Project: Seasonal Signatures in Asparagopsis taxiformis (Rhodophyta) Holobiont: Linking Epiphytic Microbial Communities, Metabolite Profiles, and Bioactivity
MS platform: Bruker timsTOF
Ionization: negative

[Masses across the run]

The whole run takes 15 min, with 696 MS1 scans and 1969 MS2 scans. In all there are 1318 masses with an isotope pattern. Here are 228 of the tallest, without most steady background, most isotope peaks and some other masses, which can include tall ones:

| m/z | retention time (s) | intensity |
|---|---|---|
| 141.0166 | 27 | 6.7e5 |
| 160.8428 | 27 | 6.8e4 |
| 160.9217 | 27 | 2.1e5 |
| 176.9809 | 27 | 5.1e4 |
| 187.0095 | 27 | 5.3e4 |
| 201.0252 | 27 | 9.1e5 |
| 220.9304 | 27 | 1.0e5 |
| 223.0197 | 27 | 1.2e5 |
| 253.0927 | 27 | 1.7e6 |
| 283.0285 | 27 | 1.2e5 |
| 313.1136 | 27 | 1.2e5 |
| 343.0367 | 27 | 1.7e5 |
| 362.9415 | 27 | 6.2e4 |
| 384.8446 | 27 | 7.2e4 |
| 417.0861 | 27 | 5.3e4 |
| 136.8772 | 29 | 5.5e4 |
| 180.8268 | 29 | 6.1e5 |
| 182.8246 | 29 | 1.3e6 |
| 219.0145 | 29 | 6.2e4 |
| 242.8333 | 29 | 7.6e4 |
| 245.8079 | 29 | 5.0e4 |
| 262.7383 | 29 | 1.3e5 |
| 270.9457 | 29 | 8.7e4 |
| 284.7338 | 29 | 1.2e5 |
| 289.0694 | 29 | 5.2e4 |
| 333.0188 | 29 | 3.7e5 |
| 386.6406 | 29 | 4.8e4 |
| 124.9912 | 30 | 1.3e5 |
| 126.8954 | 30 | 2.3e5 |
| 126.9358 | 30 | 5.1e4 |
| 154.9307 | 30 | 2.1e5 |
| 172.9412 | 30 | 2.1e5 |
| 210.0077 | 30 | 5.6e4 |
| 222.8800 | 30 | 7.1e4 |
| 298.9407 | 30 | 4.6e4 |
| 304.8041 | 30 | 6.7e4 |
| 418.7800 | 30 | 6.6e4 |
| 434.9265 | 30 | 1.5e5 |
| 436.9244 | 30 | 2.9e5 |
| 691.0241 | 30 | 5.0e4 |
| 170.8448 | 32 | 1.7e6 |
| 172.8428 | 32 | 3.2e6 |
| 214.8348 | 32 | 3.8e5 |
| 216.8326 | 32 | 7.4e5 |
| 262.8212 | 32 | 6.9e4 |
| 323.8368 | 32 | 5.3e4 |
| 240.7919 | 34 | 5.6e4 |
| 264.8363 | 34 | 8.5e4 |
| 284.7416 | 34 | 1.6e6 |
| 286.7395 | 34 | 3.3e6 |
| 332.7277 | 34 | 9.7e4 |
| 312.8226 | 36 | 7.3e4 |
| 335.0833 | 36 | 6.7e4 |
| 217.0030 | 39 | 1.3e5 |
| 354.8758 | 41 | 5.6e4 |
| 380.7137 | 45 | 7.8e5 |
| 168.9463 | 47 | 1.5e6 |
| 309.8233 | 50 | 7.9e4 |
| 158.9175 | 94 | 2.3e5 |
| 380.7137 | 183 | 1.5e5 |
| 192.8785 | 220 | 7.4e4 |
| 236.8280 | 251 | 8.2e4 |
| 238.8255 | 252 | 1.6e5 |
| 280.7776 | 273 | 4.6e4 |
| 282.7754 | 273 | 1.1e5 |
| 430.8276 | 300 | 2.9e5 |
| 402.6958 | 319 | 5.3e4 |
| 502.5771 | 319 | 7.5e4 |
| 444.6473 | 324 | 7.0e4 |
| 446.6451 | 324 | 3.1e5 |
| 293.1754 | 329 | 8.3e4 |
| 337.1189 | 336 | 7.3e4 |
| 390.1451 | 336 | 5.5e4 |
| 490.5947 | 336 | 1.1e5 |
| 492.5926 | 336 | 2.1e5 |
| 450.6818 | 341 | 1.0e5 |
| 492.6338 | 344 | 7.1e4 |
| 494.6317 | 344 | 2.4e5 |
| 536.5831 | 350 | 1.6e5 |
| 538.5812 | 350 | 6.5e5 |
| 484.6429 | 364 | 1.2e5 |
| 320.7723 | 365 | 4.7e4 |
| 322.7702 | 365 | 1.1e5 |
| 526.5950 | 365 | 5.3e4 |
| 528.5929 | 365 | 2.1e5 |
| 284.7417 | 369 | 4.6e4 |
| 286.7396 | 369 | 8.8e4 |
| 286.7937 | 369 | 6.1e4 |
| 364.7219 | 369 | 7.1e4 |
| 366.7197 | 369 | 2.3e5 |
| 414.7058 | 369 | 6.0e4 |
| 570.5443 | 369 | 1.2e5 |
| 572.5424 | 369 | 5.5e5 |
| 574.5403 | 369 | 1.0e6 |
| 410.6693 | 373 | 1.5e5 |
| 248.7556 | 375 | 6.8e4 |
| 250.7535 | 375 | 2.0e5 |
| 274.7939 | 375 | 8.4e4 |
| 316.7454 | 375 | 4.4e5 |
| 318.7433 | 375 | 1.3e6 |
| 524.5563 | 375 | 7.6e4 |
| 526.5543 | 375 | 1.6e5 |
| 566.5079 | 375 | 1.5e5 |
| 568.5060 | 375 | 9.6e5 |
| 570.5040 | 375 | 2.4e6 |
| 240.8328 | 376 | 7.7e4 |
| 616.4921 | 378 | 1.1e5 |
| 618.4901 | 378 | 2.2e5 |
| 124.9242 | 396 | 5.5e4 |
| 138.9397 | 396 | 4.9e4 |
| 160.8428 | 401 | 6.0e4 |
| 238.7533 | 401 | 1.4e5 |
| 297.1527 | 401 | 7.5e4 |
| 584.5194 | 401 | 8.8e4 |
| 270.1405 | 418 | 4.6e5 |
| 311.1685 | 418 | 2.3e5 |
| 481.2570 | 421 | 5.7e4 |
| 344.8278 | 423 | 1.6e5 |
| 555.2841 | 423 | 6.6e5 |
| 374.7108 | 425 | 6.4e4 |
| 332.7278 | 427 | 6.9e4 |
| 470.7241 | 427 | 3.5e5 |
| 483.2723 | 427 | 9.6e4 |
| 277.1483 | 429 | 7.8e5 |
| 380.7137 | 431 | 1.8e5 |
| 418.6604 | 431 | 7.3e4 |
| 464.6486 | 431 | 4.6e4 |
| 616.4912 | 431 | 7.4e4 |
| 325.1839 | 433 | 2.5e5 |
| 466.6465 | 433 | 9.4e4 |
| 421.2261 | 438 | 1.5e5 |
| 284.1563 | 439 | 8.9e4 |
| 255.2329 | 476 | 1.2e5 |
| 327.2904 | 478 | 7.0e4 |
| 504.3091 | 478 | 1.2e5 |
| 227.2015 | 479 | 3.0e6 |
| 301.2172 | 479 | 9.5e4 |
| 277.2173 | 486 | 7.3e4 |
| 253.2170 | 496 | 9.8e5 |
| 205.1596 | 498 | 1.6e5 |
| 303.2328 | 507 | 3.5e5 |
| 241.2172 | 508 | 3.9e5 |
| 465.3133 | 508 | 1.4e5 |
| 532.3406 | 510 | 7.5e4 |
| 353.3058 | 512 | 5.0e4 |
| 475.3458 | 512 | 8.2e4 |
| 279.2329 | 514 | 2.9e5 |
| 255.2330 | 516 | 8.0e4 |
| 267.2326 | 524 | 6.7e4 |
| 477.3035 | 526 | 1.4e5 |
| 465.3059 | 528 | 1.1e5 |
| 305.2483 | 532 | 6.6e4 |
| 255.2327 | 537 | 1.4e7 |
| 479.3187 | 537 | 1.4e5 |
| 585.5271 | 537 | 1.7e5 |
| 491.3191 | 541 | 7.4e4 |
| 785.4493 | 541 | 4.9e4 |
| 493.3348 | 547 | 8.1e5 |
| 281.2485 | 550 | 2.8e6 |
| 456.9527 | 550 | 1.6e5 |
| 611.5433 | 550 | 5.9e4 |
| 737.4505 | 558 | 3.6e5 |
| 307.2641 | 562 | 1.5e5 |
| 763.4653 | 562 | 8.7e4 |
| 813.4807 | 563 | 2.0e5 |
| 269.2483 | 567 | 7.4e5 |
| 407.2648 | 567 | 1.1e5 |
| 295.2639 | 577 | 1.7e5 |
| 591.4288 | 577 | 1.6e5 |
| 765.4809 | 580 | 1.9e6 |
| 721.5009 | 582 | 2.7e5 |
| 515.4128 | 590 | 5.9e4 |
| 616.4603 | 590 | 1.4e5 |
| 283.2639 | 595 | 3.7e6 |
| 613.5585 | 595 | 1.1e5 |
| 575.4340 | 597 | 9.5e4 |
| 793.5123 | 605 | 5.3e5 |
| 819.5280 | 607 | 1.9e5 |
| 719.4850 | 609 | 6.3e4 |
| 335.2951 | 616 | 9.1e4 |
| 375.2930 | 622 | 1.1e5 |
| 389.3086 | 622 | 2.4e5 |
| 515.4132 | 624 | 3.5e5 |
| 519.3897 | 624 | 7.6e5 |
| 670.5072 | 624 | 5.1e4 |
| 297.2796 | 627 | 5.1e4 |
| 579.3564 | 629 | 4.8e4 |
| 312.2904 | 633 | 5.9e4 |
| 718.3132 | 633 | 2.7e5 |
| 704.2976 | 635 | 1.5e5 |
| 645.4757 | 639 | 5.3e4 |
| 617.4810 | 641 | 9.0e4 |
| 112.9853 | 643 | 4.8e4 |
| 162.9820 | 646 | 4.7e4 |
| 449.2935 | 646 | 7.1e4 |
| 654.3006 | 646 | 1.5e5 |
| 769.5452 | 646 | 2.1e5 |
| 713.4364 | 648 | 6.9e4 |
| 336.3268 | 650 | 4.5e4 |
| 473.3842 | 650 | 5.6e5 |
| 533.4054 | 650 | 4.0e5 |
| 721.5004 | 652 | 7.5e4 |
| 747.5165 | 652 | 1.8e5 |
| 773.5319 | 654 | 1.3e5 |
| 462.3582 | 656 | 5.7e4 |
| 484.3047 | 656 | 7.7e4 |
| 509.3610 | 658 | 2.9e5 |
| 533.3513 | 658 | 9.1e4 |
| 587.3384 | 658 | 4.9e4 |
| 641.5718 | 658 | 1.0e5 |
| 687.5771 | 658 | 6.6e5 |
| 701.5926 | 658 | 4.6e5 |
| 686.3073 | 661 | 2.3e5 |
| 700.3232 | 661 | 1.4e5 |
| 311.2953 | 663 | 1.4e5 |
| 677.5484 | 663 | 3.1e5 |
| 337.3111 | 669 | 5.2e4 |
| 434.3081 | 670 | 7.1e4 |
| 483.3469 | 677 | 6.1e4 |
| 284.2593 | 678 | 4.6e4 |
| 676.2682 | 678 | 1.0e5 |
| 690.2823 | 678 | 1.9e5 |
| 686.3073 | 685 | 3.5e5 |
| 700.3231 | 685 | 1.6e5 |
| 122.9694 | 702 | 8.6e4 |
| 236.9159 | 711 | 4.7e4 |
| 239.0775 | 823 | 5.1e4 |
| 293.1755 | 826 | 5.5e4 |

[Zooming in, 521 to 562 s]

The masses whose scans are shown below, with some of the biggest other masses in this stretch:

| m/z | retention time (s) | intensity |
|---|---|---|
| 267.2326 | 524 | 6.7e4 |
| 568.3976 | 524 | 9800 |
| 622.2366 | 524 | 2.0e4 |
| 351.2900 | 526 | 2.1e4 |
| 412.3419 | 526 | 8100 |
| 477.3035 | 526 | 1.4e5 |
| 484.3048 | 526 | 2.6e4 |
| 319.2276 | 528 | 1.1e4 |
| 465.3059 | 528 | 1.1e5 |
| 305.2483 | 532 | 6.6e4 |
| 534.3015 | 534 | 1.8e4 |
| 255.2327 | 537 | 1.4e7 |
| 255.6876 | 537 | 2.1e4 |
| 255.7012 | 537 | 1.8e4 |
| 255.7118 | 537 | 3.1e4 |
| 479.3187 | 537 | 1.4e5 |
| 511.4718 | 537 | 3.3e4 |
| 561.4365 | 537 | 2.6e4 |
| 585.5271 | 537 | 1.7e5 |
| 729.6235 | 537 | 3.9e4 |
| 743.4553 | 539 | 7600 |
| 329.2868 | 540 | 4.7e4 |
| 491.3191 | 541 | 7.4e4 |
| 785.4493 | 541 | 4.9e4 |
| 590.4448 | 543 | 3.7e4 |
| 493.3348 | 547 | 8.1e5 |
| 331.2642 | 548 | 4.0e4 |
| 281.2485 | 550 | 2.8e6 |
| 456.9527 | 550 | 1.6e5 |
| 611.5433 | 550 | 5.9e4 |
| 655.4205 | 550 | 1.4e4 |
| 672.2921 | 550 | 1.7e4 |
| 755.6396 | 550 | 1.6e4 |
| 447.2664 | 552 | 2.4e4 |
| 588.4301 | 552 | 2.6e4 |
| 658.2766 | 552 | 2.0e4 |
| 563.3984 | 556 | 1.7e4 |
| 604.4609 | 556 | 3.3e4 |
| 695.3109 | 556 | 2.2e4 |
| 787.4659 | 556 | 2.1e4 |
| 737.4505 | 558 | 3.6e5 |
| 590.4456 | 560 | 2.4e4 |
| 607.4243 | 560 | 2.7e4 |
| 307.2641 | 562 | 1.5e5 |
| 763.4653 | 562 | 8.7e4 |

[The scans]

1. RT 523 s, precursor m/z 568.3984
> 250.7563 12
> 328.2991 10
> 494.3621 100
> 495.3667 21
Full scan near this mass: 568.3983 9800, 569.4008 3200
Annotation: Ion formula probably C28H59NO8P-. (p = 0.64).
Assigned peaks: 494.3621 C25H53NO6P- (C3H6O2 lost)

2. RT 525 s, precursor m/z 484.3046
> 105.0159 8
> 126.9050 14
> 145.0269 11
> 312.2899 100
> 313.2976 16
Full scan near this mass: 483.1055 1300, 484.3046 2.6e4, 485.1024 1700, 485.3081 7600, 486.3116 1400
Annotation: Tentative formulas, best first: C22H47NO8P-, score 0.53. Under C22H47NO8P-: assigned product ions: 312.2899 C19H38NO2-, 145.0269 C2H10O5P-.

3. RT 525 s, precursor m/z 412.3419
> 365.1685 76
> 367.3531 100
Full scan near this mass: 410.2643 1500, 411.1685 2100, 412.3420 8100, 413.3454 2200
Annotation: Ion formula probably C24H46NO4-. This scan alone may not settle the call. Some main peaks are unassigned, so the spectrum may be mixed.

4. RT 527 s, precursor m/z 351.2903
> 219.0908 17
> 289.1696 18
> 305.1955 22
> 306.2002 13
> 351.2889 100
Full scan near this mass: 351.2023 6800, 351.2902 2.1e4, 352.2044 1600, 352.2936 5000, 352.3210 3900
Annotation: Ion formula C22H39O3-; adduct and structure open. This scan alone may not settle the call.

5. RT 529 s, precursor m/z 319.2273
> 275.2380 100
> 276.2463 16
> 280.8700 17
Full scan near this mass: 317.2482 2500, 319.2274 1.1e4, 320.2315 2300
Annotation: Ion C20H31O3-, likely [M-H]- of C20H32O3; structure open. (p = 0.76).
Assigned peaks: 275.2380 C19H31O- (CO2 lost)

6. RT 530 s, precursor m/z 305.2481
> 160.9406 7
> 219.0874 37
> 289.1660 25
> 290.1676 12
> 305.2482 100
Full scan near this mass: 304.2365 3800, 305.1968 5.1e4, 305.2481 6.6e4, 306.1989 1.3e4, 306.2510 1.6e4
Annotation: Ion formula probably C20H33O2-. This scan alone may not settle the call.

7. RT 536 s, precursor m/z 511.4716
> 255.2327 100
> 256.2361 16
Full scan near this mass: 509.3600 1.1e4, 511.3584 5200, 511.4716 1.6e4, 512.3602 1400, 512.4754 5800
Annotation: Ion formula C32H63O4-; adduct and structure open. (p = 0.99).
Assigned peaks: 255.2327 C16H31O2-

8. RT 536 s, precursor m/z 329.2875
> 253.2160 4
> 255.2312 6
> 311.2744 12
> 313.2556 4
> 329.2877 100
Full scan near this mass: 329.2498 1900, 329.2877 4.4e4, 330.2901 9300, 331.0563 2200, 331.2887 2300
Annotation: Ion formula probably C20H41OS-. This scan alone may not settle the call.

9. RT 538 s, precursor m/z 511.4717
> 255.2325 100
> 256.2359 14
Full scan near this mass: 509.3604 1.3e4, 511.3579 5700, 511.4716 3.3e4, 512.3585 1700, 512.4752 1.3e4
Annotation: Ion formula C32H63O4-; adduct and structure open. (p = 0.99).
Assigned peaks: 255.2325 C16H31O2-

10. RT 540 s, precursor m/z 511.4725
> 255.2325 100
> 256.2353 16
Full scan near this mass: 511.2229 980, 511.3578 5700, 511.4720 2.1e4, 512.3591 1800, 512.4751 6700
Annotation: Ion formula C32H63O4-; adduct and structure open. (p = 0.99).
Assigned peaks: 255.2325 C16H31O2-

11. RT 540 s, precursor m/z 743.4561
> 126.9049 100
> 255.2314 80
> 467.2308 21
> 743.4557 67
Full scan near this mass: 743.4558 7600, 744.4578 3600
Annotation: Ion formula probably C39H67O13-. This scan alone may not settle the call.

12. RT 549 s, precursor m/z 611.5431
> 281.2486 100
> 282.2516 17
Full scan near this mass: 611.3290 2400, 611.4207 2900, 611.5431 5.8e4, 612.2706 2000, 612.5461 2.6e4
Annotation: Tentative formulas, best first: C41H71O3-, score 0.13.

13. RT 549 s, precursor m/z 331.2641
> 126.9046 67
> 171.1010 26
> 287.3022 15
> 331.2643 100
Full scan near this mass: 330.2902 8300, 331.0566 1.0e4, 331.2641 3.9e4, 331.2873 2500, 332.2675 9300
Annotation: Ion formula probably C22H35O2-.

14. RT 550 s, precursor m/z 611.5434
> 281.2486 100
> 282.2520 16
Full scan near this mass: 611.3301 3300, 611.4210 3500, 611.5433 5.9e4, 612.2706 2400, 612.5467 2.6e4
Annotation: Tentative formulas, best first: C41H71O3-, score 0.13.

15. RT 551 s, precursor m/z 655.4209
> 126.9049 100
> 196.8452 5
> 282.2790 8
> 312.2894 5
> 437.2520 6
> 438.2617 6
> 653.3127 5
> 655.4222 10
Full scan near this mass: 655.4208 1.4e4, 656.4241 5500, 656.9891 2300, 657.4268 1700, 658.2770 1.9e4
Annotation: Ion formula C39H59O8-; adduct and structure open. This scan alone may not settle the call. Some main peaks are unassigned, so the spectrum may be mixed.

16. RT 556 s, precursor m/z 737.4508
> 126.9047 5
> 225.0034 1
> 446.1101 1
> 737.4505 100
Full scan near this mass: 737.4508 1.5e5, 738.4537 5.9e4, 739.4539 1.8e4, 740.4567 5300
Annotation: Ion formula C37H69O12S-; adduct and structure open. This scan alone may not settle the call.

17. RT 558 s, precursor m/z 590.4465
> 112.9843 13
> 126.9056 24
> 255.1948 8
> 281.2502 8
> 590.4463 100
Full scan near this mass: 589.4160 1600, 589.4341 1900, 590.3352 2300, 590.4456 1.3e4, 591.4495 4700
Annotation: Ion formula C32H64NO6S-; adduct and structure open. This scan alone may not settle the call.

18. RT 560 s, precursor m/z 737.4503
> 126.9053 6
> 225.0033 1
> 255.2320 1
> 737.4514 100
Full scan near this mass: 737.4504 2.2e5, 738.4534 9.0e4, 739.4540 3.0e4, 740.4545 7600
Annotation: Ion formula C37H69O12S-; adduct and structure open. This scan alone may not settle the call.

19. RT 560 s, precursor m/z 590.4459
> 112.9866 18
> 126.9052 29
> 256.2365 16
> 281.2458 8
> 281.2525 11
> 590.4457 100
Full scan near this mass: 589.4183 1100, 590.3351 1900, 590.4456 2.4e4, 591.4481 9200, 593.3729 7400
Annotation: Ion formula C32H64NO6S-; adduct and structure open. This scan alone may not settle the call.

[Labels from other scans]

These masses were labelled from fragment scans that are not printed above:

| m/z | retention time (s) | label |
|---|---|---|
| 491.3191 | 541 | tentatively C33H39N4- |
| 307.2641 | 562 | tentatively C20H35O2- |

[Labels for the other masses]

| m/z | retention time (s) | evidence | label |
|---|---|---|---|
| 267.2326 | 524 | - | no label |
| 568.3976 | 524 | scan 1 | tentatively C28H59NO8P- |
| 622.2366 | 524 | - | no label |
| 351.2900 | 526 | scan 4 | probably C22H39O3- |
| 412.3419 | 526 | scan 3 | tentatively C24H46NO4- (the spectrum may be mixed) |
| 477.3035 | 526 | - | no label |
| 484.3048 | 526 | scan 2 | no label |
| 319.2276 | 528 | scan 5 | probably C20H32O3 [M-H]- |
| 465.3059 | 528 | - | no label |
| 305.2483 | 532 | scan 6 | tentatively C20H33O2- |
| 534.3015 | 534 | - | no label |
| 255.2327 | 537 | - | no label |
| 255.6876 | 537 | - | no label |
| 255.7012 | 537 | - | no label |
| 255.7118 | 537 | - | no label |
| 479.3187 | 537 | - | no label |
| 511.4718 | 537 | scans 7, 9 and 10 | C32H63O4- |
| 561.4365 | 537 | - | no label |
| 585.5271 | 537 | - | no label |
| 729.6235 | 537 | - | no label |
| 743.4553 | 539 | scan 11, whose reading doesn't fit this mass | no label |
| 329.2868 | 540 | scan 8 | tentatively C20H41OS- |
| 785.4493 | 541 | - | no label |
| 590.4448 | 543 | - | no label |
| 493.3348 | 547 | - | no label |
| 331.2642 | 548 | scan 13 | tentatively C22H35O2- |
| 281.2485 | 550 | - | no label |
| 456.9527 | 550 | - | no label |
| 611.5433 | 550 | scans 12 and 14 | no label |
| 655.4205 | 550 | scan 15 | probably C39H59O8- (the spectrum may be mixed) |
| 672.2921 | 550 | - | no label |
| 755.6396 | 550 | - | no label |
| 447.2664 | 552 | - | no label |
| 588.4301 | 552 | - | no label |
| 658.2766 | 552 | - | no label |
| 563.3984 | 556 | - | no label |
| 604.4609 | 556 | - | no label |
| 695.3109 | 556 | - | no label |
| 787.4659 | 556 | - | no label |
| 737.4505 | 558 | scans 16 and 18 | probably C37H69O12S- |
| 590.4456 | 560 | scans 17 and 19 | probably C32H64NO6S- |
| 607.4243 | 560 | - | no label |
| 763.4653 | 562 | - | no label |